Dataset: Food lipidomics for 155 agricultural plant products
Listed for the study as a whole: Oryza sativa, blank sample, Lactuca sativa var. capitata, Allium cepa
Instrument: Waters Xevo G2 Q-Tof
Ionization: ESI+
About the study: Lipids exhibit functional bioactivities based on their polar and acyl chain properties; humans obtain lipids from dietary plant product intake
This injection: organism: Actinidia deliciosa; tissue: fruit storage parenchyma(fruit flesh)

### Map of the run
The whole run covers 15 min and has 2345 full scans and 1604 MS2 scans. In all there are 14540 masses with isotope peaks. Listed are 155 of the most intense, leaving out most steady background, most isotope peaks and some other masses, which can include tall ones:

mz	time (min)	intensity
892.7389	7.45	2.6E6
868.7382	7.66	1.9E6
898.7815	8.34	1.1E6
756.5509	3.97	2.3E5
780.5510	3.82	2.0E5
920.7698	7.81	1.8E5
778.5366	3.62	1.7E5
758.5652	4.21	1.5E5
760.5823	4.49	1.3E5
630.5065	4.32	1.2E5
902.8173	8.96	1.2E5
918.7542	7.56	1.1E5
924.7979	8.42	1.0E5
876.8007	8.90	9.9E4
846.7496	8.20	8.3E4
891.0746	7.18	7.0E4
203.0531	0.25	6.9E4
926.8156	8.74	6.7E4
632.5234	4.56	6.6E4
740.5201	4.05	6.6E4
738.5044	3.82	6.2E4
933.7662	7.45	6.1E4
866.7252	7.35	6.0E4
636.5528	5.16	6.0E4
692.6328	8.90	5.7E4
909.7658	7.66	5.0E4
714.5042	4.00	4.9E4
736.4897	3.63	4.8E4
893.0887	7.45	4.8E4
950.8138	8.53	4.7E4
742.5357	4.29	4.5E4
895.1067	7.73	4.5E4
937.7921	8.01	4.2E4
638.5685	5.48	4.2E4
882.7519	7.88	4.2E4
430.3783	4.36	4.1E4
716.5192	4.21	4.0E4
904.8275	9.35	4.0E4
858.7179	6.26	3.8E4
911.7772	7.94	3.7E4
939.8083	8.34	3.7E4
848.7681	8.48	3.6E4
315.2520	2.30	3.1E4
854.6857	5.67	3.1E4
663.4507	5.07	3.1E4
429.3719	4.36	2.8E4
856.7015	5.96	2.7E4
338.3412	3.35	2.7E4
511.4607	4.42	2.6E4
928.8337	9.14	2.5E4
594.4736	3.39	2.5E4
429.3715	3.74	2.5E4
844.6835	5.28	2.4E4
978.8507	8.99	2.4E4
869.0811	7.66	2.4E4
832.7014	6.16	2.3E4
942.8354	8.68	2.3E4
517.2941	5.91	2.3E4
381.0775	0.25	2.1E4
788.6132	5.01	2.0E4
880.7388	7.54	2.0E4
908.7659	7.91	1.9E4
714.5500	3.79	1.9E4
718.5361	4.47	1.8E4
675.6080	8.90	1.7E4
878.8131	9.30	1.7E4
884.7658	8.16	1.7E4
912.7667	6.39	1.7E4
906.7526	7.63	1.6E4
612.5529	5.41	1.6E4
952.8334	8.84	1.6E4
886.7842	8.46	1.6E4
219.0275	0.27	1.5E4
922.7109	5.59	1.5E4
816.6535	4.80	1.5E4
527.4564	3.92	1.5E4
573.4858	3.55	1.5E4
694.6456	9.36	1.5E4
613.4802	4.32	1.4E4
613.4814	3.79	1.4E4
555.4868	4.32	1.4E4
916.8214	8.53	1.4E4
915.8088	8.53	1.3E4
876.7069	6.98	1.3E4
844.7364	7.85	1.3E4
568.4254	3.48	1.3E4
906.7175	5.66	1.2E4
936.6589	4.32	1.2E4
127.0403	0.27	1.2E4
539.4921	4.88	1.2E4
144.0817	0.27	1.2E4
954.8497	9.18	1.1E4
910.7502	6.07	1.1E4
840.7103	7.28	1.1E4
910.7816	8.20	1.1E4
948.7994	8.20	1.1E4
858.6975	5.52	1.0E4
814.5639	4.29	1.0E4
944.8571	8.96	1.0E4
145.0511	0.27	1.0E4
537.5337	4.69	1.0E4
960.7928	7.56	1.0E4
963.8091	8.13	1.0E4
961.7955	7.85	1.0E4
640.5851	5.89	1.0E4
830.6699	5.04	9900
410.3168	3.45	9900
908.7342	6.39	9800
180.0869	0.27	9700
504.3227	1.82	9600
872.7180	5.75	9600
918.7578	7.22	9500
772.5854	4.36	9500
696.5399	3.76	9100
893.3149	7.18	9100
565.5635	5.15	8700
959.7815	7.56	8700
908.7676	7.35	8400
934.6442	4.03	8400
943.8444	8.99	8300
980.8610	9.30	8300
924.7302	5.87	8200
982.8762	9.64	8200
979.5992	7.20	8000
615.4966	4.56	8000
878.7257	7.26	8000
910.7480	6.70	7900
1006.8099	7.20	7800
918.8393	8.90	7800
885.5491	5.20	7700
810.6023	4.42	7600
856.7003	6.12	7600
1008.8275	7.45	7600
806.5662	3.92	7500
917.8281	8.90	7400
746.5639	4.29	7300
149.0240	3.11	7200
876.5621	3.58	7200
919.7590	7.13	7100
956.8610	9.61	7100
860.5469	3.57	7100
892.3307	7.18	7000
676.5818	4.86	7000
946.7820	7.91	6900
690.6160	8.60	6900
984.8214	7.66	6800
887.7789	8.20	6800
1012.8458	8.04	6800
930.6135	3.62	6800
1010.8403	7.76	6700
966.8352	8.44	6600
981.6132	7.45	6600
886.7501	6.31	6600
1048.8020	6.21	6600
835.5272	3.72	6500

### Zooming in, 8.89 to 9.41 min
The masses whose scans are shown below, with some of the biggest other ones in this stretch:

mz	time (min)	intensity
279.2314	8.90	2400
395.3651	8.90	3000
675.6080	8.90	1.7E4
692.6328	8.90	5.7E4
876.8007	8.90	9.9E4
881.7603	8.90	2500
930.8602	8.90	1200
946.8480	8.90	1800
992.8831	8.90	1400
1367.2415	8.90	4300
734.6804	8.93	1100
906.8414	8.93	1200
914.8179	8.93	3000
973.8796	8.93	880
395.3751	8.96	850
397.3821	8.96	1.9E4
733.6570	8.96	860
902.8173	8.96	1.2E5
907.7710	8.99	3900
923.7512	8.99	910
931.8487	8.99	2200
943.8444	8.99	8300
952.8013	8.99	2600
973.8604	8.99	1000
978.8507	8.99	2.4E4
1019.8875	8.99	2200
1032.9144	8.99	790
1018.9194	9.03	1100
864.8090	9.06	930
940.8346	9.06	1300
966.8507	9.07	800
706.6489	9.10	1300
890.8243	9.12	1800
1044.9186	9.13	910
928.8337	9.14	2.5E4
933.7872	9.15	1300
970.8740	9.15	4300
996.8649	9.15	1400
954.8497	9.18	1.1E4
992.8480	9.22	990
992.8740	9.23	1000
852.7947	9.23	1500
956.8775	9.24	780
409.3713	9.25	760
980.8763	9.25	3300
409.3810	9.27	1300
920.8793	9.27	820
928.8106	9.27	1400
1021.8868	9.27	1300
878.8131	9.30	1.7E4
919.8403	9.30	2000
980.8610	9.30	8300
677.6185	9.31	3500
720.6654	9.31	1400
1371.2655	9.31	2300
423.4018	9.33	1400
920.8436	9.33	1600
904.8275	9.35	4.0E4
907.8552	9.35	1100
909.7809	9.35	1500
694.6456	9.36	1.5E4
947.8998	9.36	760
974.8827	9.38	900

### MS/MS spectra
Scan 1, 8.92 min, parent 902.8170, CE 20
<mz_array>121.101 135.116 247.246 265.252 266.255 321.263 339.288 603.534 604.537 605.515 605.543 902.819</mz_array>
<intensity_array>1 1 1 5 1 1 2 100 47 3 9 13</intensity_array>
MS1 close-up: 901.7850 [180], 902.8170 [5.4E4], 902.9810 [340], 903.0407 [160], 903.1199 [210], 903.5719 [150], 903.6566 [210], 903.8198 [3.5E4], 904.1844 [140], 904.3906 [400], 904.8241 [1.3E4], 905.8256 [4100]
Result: triacylglycerol; TG 54:3; C57H104O6; [M+NH4]+. Sum composition; the individual chains are not resolved.
Peak formulas, by exact mass:
902.819 C57H108NO6+ (precursor)
603.534 C39H71O4+
265.252 C18H33O+

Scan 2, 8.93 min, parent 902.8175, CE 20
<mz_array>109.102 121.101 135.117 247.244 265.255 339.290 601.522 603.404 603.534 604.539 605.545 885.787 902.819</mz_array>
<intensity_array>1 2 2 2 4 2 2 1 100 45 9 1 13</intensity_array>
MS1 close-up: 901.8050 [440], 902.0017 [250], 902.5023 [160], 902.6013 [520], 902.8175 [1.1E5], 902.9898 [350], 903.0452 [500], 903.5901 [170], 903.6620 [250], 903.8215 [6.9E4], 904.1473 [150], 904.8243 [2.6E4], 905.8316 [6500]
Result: [M+NH4]+ of TG 54:3, C57H104O6 (rule-based lipid annotation). Only the total of carbons and double bonds is known.
Peak formulas, by exact mass:
902.819 C57H108NO6+ (precursor)
605.545 C39H73O4+
603.534 C39H71O4+
265.255 C18H33O+

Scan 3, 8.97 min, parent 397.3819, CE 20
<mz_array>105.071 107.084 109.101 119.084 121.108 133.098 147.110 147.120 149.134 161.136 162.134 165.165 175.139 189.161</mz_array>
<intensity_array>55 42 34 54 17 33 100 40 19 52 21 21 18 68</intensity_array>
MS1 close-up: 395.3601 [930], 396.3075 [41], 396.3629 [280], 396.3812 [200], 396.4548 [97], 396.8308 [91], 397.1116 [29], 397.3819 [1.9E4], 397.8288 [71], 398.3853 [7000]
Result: Tentative composition C29H49+. A better scan would help confirm this. Much of the strong signal is not assigned to this ion.

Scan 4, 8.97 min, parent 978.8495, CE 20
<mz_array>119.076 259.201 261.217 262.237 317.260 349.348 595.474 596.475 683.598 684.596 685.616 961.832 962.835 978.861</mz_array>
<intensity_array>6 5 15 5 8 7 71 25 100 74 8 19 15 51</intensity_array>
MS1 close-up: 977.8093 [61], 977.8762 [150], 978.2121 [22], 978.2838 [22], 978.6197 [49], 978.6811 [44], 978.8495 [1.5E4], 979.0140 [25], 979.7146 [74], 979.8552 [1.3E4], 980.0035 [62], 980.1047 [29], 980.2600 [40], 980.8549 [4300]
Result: Ion formula C63H112NO6+; adduct and structure open. Class: Glycerolipids. A better scan would help confirm this.
Peak formulas, by exact mass:
961.832 C63H109O6+
685.616 C45H81O4+
684.596 C44H78NO4+
683.598 C45H79O4+
595.474 C39H63O4+
349.348 C24H45O+
262.237 C14H32NO3+

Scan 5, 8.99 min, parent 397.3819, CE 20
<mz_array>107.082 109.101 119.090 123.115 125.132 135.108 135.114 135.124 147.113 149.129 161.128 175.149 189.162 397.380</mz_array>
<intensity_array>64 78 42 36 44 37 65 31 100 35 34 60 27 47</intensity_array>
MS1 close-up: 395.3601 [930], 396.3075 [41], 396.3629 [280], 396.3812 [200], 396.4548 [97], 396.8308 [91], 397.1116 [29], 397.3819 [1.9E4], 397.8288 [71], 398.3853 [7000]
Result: Tentative composition C29H49+. May be an in-source fragment. Much of the strong signal is not assigned to this ion.

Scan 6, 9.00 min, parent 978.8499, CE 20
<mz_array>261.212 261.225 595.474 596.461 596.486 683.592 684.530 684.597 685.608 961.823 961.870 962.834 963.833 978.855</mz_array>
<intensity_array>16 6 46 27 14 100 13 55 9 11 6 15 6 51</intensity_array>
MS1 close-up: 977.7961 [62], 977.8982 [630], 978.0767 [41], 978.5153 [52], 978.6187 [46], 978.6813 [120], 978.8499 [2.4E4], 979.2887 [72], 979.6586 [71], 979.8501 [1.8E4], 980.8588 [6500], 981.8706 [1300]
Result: Ion formula C63H112NO6+; adduct and structure open. Class: Glycerolipids. A better scan would help confirm this.
Peak formulas, by exact mass:
978.855 C63H112NO6+ (precursor)
961.823 C63H109O6+
685.608 C45H81O4+
684.597 C44H78NO4+
683.592 C45H79O4+
596.486 C35H66NO6+
595.474 C39H63O4+

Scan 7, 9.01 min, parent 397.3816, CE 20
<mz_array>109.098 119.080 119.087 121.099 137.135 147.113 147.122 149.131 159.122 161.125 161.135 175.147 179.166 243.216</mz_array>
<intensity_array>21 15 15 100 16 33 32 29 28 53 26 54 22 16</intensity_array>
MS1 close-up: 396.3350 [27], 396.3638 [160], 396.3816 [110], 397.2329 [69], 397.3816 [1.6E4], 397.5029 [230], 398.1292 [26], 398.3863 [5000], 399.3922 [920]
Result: Tentative composition C29H49+. A better scan would help confirm this. Much of the strong signal is not assigned to this ion.

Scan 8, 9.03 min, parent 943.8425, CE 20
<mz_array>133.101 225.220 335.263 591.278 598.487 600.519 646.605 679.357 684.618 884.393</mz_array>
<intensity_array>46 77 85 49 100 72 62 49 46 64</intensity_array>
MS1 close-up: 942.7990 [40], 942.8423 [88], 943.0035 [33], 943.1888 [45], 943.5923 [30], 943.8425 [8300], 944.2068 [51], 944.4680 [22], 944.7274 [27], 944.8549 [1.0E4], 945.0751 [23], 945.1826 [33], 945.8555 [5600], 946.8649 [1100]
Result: Tentative composition C59H111N2O6+. This ion alone may not settle the call.
Peak formulas, by exact mass:
684.618 C41H82NO6+
600.519 C35H70NO6+
225.220 C15H29O+
133.101 C10H13+

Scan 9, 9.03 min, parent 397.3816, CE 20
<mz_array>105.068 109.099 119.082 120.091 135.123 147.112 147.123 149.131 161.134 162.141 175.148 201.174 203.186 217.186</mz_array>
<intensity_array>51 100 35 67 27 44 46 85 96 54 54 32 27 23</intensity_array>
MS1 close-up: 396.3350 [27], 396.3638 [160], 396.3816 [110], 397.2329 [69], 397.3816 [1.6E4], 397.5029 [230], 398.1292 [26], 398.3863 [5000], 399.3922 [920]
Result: Tentative composition C29H49+. A better scan would help confirm this. Much of the strong signal is not assigned to this ion.

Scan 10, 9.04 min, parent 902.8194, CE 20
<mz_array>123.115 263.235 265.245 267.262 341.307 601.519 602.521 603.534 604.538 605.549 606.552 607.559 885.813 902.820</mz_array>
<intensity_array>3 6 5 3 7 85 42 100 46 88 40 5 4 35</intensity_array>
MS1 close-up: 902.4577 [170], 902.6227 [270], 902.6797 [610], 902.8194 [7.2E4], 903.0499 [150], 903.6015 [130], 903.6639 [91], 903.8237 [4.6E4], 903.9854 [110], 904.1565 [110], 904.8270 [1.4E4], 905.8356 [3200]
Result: Ion formula C57H108NO6+; adduct and structure open. Class: Glycerolipids. A better scan would help confirm this.
Peak formulas, by exact mass:
902.820 C57H108NO6+ (precursor)
605.549 C39H73O4+
603.534 C39H71O4+
601.519 C39H69O4+
341.307 C21H41O3+
263.235 C18H31O+

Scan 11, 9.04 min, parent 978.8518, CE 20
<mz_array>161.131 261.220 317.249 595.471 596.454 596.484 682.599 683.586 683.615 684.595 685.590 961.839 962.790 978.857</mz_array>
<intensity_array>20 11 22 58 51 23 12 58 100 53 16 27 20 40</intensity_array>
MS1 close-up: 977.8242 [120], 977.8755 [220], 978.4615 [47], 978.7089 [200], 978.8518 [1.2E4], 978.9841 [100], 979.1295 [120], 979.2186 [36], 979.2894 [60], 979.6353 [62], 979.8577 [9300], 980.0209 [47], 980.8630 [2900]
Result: Tentative composition C63H112NO6+. Class: Glycerolipids.
Peak formulas, by exact mass:
978.857 C63H112NO6+ (precursor)
684.595 C44H78NO4+
683.615 C42H83O6+
682.599 C41H80NO6+
596.484 C35H66NO6+
595.471 C39H63O4+
317.249 C21H33O2+
261.220 C18H29O+
161.131 C12H17+

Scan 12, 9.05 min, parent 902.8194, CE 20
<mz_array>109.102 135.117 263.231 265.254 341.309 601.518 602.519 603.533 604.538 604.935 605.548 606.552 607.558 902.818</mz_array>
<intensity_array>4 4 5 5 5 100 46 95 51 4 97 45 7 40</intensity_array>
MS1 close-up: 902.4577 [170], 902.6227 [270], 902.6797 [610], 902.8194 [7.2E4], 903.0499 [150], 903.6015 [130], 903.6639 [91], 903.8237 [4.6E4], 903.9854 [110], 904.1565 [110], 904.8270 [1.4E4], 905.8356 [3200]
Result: Ion formula C57H108NO6+; adduct and structure open. Class: Glycerolipids. A better scan would help confirm this.
Peak formulas, by exact mass:
902.818 C57H108NO6+ (precursor)
605.548 C39H73O4+
603.533 C39H71O4+
601.518 C39H69O4+
265.254 C18H33O+
109.102 C8H13+

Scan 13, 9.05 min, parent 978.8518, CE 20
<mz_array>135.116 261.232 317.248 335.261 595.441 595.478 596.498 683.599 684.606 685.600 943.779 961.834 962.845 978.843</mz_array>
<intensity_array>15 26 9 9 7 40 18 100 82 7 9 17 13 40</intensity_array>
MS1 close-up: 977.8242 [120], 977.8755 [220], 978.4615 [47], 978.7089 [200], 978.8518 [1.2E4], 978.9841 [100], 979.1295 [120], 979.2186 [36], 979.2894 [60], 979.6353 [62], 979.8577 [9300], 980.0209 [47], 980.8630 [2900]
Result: Tentative composition C63H112NO6+. Class: Glycerolipids.
Peak formulas, by exact mass:
978.843 C63H112NO6+ (precursor)
683.599 C45H79O4+
596.498 C39H66NO3+
595.478 C39H63O4+
595.441 C38H59O5+
317.248 C21H33O2+

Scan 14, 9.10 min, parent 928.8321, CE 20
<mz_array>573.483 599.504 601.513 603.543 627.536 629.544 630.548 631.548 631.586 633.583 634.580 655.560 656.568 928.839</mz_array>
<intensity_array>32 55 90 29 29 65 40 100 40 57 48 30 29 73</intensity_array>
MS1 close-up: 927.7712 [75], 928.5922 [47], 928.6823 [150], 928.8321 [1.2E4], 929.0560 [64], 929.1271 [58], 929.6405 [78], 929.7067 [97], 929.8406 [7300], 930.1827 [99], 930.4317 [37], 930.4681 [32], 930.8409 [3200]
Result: Tentative composition C59H110NO6+. Class: Glycerolipids.
Peak formulas, by exact mass:
928.839 C59H110NO6+ (precursor)
656.568 C42H74NO4+
655.560 C43H75O4+
634.580 C40H76NO4+
633.583 C41H77O4+
631.586 C38H79O6+
630.548 C40H72NO4+
629.544 C41H73O4+
627.536 C41H71O4+
601.513 C39H69O4+
599.504 C39H67O4+
573.483 C37H65O4+

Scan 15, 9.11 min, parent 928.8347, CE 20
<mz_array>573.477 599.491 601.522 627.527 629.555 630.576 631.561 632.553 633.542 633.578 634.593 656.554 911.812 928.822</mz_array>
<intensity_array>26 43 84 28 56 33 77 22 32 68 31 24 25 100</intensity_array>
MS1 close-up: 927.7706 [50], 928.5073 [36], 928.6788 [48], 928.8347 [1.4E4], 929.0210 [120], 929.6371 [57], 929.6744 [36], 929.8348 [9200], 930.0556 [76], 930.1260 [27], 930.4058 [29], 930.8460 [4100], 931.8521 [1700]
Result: Tentative composition C59H110NO6+. Class: Glycerolipids.
Peak formulas, by exact mass:
911.812 C59H107O6+
633.578 C41H77O4+
633.542 C40H73O5+
631.561 C41H75O4+
630.576 C41H76NO3+
629.555 C41H73O4+
601.522 C39H69O4+

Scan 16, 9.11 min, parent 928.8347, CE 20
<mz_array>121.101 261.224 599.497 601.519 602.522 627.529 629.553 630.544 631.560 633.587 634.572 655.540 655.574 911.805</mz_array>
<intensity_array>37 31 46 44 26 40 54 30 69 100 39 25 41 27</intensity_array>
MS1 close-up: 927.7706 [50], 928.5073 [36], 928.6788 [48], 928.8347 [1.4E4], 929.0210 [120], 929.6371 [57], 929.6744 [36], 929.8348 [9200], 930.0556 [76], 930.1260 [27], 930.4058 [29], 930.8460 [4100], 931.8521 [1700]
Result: Tentative composition C59H110NO6+. Class: Glycerolipids.
Peak formulas, by exact mass:
911.805 C59H107O6+
634.572 C40H76NO4+
633.587 C41H77O4+
631.560 C41H75O4+
630.544 C40H72NO4+
629.553 C41H73O4+
627.529 C41H71O4+
601.519 C39H69O4+
261.224 C18H29O+

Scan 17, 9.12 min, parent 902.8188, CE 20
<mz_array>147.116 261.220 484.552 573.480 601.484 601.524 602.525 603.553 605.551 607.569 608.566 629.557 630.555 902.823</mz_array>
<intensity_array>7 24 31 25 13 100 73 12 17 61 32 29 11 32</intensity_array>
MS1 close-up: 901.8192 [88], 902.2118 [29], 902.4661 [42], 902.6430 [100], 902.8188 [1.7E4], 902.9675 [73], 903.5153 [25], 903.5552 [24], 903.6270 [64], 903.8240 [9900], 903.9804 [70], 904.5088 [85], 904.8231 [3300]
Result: Tentative composition C57H108NO6+. Class: Glycerolipids.
Peak formulas, by exact mass:
902.823 C57H108NO6+ (precursor)
608.566 C38H74NO4+
607.569 C39H75O4+
605.551 C39H73O4+
603.553 C36H75O6+
601.524 C39H69O4+
261.220 C18H29O+
147.116 C11H15+

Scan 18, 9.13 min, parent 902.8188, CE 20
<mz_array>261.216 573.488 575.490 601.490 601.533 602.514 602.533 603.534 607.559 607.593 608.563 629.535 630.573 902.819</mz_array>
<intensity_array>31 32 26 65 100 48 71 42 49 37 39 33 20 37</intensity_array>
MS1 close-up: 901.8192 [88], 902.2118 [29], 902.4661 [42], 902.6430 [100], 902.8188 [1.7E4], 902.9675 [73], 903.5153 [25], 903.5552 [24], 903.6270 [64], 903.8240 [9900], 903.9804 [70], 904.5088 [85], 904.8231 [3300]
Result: Tentative composition C57H108NO6+. Class: Glycerolipids.
Peak formulas, by exact mass:
902.819 C57H108NO6+ (precursor)
630.573 C37H76NO6+
608.563 C38H74NO4+
603.534 C39H71O4+
602.533 C35H72NO6+
602.514 C38H68NO4+
573.488 C37H65O4+

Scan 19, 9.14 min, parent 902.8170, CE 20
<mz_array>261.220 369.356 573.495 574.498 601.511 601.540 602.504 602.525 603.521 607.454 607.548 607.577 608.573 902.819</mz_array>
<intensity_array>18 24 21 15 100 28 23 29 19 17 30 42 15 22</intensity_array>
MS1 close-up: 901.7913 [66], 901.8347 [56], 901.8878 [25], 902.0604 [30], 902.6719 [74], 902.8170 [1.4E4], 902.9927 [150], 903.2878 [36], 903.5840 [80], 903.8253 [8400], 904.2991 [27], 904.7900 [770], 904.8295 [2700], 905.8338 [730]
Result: Tentative composition C57H108NO6+. Class: Glycerolipids.
Peak formulas, by exact mass:
902.819 C57H108NO6+ (precursor)
601.540 C36H73O6+
261.220 C18H29O+

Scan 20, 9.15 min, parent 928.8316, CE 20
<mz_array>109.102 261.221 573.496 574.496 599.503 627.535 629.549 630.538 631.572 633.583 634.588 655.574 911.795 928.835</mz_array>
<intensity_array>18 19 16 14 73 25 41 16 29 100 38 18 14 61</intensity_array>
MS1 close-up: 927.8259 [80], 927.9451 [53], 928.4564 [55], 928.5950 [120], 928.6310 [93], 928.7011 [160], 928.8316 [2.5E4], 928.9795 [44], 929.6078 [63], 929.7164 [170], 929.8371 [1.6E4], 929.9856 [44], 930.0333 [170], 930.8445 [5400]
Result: Ion formula C59H110NO6+; adduct and structure open. Class: Glycerolipids. A better scan would help confirm this.
Peak formulas, by exact mass:
928.835 C59H110NO6+ (precursor)
633.583 C41H77O4+
629.549 C41H73O4+
627.535 C41H71O4+
599.503 C39H67O4+
261.221 C18H29O+
109.102 C8H13+

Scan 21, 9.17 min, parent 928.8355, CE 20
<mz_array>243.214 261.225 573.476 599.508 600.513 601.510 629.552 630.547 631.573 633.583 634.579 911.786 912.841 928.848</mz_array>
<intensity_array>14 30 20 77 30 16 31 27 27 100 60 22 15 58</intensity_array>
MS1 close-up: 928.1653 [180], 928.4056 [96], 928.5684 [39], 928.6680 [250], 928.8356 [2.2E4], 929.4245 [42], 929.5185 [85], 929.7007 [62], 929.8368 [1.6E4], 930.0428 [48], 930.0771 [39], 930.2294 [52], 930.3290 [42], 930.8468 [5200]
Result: Ion formula C59H110NO6+; adduct and structure open. Class: Glycerolipids. A better scan would help confirm this.
Peak formulas, by exact mass:
634.579 C40H76NO4+
633.583 C41H77O4+
630.547 C40H72NO4+
629.552 C41H73O4+
599.508 C39H67O4+

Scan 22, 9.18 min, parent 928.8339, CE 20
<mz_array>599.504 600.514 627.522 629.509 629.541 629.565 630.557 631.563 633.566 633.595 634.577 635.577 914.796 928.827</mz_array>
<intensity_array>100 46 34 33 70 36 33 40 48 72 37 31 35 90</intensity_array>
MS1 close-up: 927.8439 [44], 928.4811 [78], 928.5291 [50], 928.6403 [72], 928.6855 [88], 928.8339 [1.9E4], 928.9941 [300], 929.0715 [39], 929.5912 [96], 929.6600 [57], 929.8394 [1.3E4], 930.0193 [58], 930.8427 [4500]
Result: Tentative composition C59H110NO6+. Class: Glycerolipids.
Peak formulas, by exact mass:
928.827 C59H110NO6+ (precursor)
634.577 C40H76NO4+
631.563 C41H75O4+
629.509 C40H69O5+
599.504 C39H67O4+

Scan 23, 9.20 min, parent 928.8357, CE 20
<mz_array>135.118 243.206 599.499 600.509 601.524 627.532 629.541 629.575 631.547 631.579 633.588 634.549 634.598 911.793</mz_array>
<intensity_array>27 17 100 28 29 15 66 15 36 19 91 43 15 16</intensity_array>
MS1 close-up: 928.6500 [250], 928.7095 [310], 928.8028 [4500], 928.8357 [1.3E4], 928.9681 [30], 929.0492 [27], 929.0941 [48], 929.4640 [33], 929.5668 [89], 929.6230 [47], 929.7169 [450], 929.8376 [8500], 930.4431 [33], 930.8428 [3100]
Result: Tentative composition C59H110NO6+. Class: Glycerolipids.
Peak formulas, by exact mass:
633.588 C41H77O4+
629.575 C38H77O6+
627.532 C41H71O4+
601.524 C39H69O4+
599.499 C39H67O4+

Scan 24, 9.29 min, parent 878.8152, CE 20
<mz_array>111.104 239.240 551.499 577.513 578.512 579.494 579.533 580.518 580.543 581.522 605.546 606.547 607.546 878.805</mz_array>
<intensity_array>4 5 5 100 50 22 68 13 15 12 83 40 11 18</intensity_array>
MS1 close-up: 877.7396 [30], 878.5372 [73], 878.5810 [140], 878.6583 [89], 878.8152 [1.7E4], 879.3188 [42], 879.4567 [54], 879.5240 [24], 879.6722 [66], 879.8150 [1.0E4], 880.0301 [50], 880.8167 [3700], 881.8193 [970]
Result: Ion formula C55H108NO6+; adduct and structure open. Class: Glycerolipids.
Peak formulas, by exact mass:
605.546 C39H73O4+
579.533 C37H71O4+
579.494 C36H67O5+
578.512 C36H68NO4+
551.499 C35H67O4+

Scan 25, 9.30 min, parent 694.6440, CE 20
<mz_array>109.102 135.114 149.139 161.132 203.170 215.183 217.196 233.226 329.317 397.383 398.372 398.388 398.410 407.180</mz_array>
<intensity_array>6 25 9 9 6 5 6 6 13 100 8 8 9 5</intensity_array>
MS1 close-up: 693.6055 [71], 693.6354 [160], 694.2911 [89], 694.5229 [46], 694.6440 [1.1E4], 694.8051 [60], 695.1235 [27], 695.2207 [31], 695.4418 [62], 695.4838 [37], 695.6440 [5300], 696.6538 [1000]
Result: Likely SE 29:1/18:2, CCCCCC=CCC=CCCCCCCCC(=O)OC1CCC2(C)C(=CCC3C2CCC2(C)C(C(C)CCC(CC)C(C)C)CCC32)C1 or a close isomer (C47H80O2, [M+NH4]+). Class: Steroids and steroid derivatives.
Chance of each structure for C47H80O2 [M+NH4]+:
SE 29:1/18:2, CCCCCC=CCC=CCCCCCCCC(=O)OC1CCC2(C)C(=CCC3C2CCC2(C)C(C(C)CCC(CC)C(C)C)CCC32)C1 (15%)
CC=C(CCC(C)C1CCC2C3CC=C4CC(OC(=O)CCCCCCCC=CCCCCCCCC)CCC4(C)C3CCC12C)C(C)C (13%)
CCCCCCC=CC=CCCCCCCCC(=O)OC1CCC2(C)C(=CCC3C2CCC2(C)C(C(C)CCC(CC)C(C)C)CCC32)C1 (12%)
CCCCCCCCCC=CCCCCCCCC(=O)OC1CCC2(C)C(=CCC3C2CCC2(C)C(C(C)C=CC(C)C(C)C)CCC32)C1 (11%)
CCCCCC1CC1CC1CC1CCCCCCCC(=O)OC1CCC2(C)C(=CCC3C2CCC2(C)C(C(C)CCCC(C)C)CCC32)C1 (8%)
none of these (41%)
Peak formulas, by exact mass:
397.383 C29H49+
329.317 C24H41+
233.226 C17H29+
217.196 C16H25+
161.132 C12H17+
109.102 C8H13+

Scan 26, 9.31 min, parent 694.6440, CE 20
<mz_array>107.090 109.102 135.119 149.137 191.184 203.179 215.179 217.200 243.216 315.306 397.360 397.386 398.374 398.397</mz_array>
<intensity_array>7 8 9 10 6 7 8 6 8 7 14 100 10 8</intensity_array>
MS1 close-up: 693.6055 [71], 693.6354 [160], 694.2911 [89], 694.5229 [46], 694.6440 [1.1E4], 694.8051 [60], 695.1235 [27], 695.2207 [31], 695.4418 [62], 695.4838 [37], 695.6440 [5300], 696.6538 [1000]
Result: Ion C47H84NO2+, likely [M+NH4]+ of C47H80O2; structure open. Class: Steroids and steroid derivatives.
Chance of each structure for C47H80O2 [M+NH4]+:
CC=C(CCC(C)C1CCC2C3CC=C4CC(OC(=O)CCCCCCCC=CCCCCCCCC)CCC4(C)C3CCC12C)C(C)C (21%)
SE 29:1/18:2, CCCCCC=CCC=CCCCCCCCC(=O)OC1CCC2(C)C(=CCC3C2CCC2(C)C(C(C)CCC(CC)C(C)C)CCC32)C1 (17%)
CCCCCCC=CC=CCCCCCCCC(=O)OC1CCC2(C)C(=CCC3C2CCC2(C)C(C(C)CCC(CC)C(C)C)CCC32)C1 (11%)
CCCCCC=CCC=CCC=CCCCCC(=O)OC1CCC2(C)C(CCC3C2CCC2(C)C(C(C)CCC(CC)C(C)C)CCC32)C1 (5%)
CCCCCC1CC1CC1CC1CCCCCCCC(=O)OC1CCC2(C)C(=CCC3C2CCC2(C)C(C(C)CCCC(C)C)CCC32)C1 (5%)
none of these (41%)
Peak formulas, by exact mass:
398.397 C25H52NO2+
398.374 C28H48N+
397.386 C29H49+
315.306 C23H39+
215.179 C16H23+
203.179 C15H23+
109.102 C8H13+

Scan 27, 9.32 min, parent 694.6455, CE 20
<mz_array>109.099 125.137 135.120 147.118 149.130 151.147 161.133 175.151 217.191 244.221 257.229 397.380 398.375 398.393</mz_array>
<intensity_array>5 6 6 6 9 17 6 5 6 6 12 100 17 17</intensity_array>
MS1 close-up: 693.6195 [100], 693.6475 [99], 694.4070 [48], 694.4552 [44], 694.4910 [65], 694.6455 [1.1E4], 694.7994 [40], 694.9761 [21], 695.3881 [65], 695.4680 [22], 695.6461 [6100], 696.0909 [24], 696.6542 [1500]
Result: Likely SE 29:1/18:2, CCCCCC=CCC=CCCCCCCCC(=O)OC1CCC2(C)C(=CCC3C2CCC2(C)C(C(C)CCC(CC)C(C)C)CCC32)C1 or a close isomer (C47H80O2, [M+NH4]+). Class: Steroids and steroid derivatives.
Chance of each structure for C47H80O2 [M+NH4]+:
SE 29:1/18:2, CCCCCC=CCC=CCCCCCCCC(=O)OC1CCC2(C)C(=CCC3C2CCC2(C)C(C(C)CCC(CC)C(C)C)CCC32)C1 (15%)
CCCCCCC=CC=CCCCCCCCC(=O)OC1CCC2(C)C(=CCC3C2CCC2(C)C(C(C)CCC(CC)C(C)C)CCC32)C1 (14%)
CC=C(CCC(C)C1CCC2C3CC=C4CC(OC(=O)CCCCCCCC=CCCCCCCCC)CCC4(C)C3CCC12C)C(C)C (9%)
CCCCCCCCCC=CCCCCCCCC(=O)OC1CCC2(C)C(=CCC3C2CCC2(C)C(C(C)C=CC(C)C(C)C)CCC32)C1 (9%)
CCCCCCCCCC=CC=CCCCCCC(=O)OC1CCC2(C)C(=CCC3C2CCC2(C)C(C(C)CCC(C)C(C)C)CCC32)C1 (6%)
none of these (47%)
Peak formulas, by exact mass:
398.375 C28H48N+
397.380 C29H49+
257.229 C19H29+
161.133 C12H17+
151.147 C11H19+
147.118 C11H15+

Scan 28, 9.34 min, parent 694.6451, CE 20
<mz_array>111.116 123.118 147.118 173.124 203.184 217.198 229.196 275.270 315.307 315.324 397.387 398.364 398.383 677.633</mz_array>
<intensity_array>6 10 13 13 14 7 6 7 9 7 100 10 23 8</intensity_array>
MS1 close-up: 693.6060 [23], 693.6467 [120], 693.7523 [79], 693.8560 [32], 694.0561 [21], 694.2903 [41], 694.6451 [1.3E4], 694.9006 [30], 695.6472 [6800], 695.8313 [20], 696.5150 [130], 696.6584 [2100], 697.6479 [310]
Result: Likely SE 29:1/18:2, CCCCCC=CCC=CCCCCCCCC(=O)OC1CCC2(C)C(=CCC3C2CCC2(C)C(C(C)CCC(CC)C(C)C)CCC32)C1 or a close isomer (C47H80O2, [M+NH4]+). Class: Steroids and steroid derivatives.
Chance of each structure for C47H80O2 [M+NH4]+:
SE 29:1/18:2, CCCCCC=CCC=CCCCCCCCC(=O)OC1CCC2(C)C(=CCC3C2CCC2(C)C(C(C)CCC(CC)C(C)C)CCC32)C1 (32%)
CCCCCCC=CC=CCCCCCCCC(=O)OC1CCC2(C)C(=CCC3C2CCC2(C)C(C(C)CCC(CC)C(C)C)CCC32)C1 (14%)
CCCCCCCCCC=CCCCCCCCC(=O)OC1CCC2(C)C(=CCC3C2CCC2(C)C(C(C)C=CC(C)C(C)C)CCC32)C1 (9%)
CC=C(CCC(C)C1CCC2C3CC=C4CC(OC(=O)CCCCCCCC=CCCCCCCCC)CCC4(C)C3CCC12C)C(C)C (9%)
none of these (36%)
Peak formulas, by exact mass:
397.387 C29H49+
315.324 C20H43O2+
315.307 C23H39+
229.196 C17H25+
147.118 C11H15+
123.118 C9H15+
111.116 C8H15+

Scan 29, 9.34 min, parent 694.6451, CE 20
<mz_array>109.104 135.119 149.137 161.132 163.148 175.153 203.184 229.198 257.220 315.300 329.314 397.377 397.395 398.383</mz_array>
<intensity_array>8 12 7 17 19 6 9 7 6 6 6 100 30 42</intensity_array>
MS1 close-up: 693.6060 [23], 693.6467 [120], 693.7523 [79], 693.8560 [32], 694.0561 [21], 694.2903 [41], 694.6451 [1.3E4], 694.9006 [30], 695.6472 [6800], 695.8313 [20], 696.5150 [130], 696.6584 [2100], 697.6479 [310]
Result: Ion formula C47H84NO2+; adduct and structure open. Much of the strong signal is not assigned to this ion.

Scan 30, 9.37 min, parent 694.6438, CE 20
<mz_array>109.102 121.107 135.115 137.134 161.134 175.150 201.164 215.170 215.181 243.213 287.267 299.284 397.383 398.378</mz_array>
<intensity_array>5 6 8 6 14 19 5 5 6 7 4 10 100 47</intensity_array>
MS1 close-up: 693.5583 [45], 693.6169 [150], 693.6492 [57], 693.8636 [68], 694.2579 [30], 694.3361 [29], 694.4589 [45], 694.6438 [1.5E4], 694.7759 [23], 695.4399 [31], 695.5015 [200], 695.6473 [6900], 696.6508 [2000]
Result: Tentative composition C47H84NO2+. Class: Steroids and steroid derivatives.
Peak formulas, by exact mass:
398.378 C28H48N+
397.383 C29H49+
243.213 C18H27+
215.181 C16H23+
201.164 C15H21+
175.150 C13H19+
161.134 C12H17+
137.134 C10H17+
109.102 C8H13+

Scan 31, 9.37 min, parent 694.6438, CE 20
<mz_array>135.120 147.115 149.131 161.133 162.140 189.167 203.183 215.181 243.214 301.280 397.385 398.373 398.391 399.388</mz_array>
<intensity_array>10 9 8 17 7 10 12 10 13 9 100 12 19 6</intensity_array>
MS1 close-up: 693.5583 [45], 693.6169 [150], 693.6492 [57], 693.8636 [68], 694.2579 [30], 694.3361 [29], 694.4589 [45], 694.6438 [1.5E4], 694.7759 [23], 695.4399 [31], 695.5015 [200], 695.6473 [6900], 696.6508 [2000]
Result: Likely SE 29:1/18:2, CCCCCC=CCC=CCCCCCCCC(=O)OC1CCC2(C)C(=CCC3C2CCC2(C)C(C(C)CCC(CC)C(C)C)CCC32)C1 or a close isomer (C47H80O2, [M+NH4]+). Class: Steroids and steroid derivatives.
Chance of each structure for C47H80O2 [M+NH4]+:
SE 29:1/18:2, CCCCCC=CCC=CCCCCCCCC(=O)OC1CCC2(C)C(=CCC3C2CCC2(C)C(C(C)CCC(CC)C(C)C)CCC32)C1 (48%)
none of these (52%)
Peak formulas, by exact mass:
397.385 C29H49+
215.181 C16H23+
161.133 C12H17+
149.131 C11H17+

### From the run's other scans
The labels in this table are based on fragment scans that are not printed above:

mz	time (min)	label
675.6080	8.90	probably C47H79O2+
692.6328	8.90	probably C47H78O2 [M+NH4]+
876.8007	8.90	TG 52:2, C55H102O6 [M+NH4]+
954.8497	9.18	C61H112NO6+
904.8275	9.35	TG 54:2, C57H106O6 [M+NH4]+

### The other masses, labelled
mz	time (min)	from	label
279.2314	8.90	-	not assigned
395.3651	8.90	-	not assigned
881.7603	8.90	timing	probably [M+Na]+ of the molecule that gives 876.8007 (TG 52:2)
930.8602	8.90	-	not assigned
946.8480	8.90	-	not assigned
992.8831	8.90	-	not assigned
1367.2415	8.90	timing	probably [2M+NH4]+ of the molecule that gives 692.6328 (C47H78O2)
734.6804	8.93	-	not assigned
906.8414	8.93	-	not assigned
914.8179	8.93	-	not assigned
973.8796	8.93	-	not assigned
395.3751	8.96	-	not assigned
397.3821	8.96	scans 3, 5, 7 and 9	tentatively C29H49+ (the spectrum may be mixed)
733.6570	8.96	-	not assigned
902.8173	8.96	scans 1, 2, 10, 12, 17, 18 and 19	TG 54:3, C57H104O6 [M+NH4]+
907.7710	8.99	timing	probably [M+Na]+ of the molecule that gives 902.8173 (TG 54:3)
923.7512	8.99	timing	probably [M+K]+ of the molecule that gives 902.8173 (TG 54:3)
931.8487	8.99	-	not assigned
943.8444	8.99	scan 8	tentatively C59H111N2O6+
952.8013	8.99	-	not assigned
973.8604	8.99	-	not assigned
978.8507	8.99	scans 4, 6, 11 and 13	probably C63H112NO6+
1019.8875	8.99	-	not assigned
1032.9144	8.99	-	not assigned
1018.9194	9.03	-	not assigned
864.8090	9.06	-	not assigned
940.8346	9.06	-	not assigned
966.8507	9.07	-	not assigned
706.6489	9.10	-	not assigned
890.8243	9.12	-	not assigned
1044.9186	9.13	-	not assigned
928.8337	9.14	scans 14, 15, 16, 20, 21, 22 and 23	tentatively C59H110NO6+
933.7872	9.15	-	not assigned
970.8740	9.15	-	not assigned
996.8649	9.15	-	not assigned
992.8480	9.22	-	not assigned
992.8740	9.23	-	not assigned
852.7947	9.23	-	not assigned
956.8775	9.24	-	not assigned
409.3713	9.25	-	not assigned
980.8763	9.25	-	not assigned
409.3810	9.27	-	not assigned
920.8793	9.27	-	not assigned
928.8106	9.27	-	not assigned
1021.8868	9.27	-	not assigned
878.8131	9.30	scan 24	C55H108NO6+
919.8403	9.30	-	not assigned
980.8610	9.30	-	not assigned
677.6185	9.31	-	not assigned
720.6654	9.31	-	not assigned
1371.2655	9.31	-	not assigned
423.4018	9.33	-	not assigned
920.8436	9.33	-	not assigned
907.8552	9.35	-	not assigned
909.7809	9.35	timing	probably [M+Na]+ of the molecule that gives 904.8275 (TG 54:2)
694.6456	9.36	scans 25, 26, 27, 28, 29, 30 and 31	likely SE 29:1/18:2 or an isomer, C47H80O2 [M+NH4]+
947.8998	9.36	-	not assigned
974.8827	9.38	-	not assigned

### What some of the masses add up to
- At 8.90 min, 2 masses probably come from one molecule, TG 52:2 (C55H102O6): 876.8007 [M+NH4]+ and 881.7603 [M+Na]+.
- At 8.90 min, 2 masses probably come from one molecule, C47H78O2: 692.6328 [M+NH4]+ and 1367.2415 [2M+NH4]+.
- At 8.96 min, 3 masses probably come from one molecule, TG 54:3 (C57H104O6): 902.8173 [M+NH4]+, 907.7710 [M+Na]+ and 923.7512 [M+K]+.
- At 9.35 min, 2 masses probably come from one molecule, TG 54:2 (C57H106O6): 904.8275 [M+NH4]+ and 909.7809 [M+Na]+.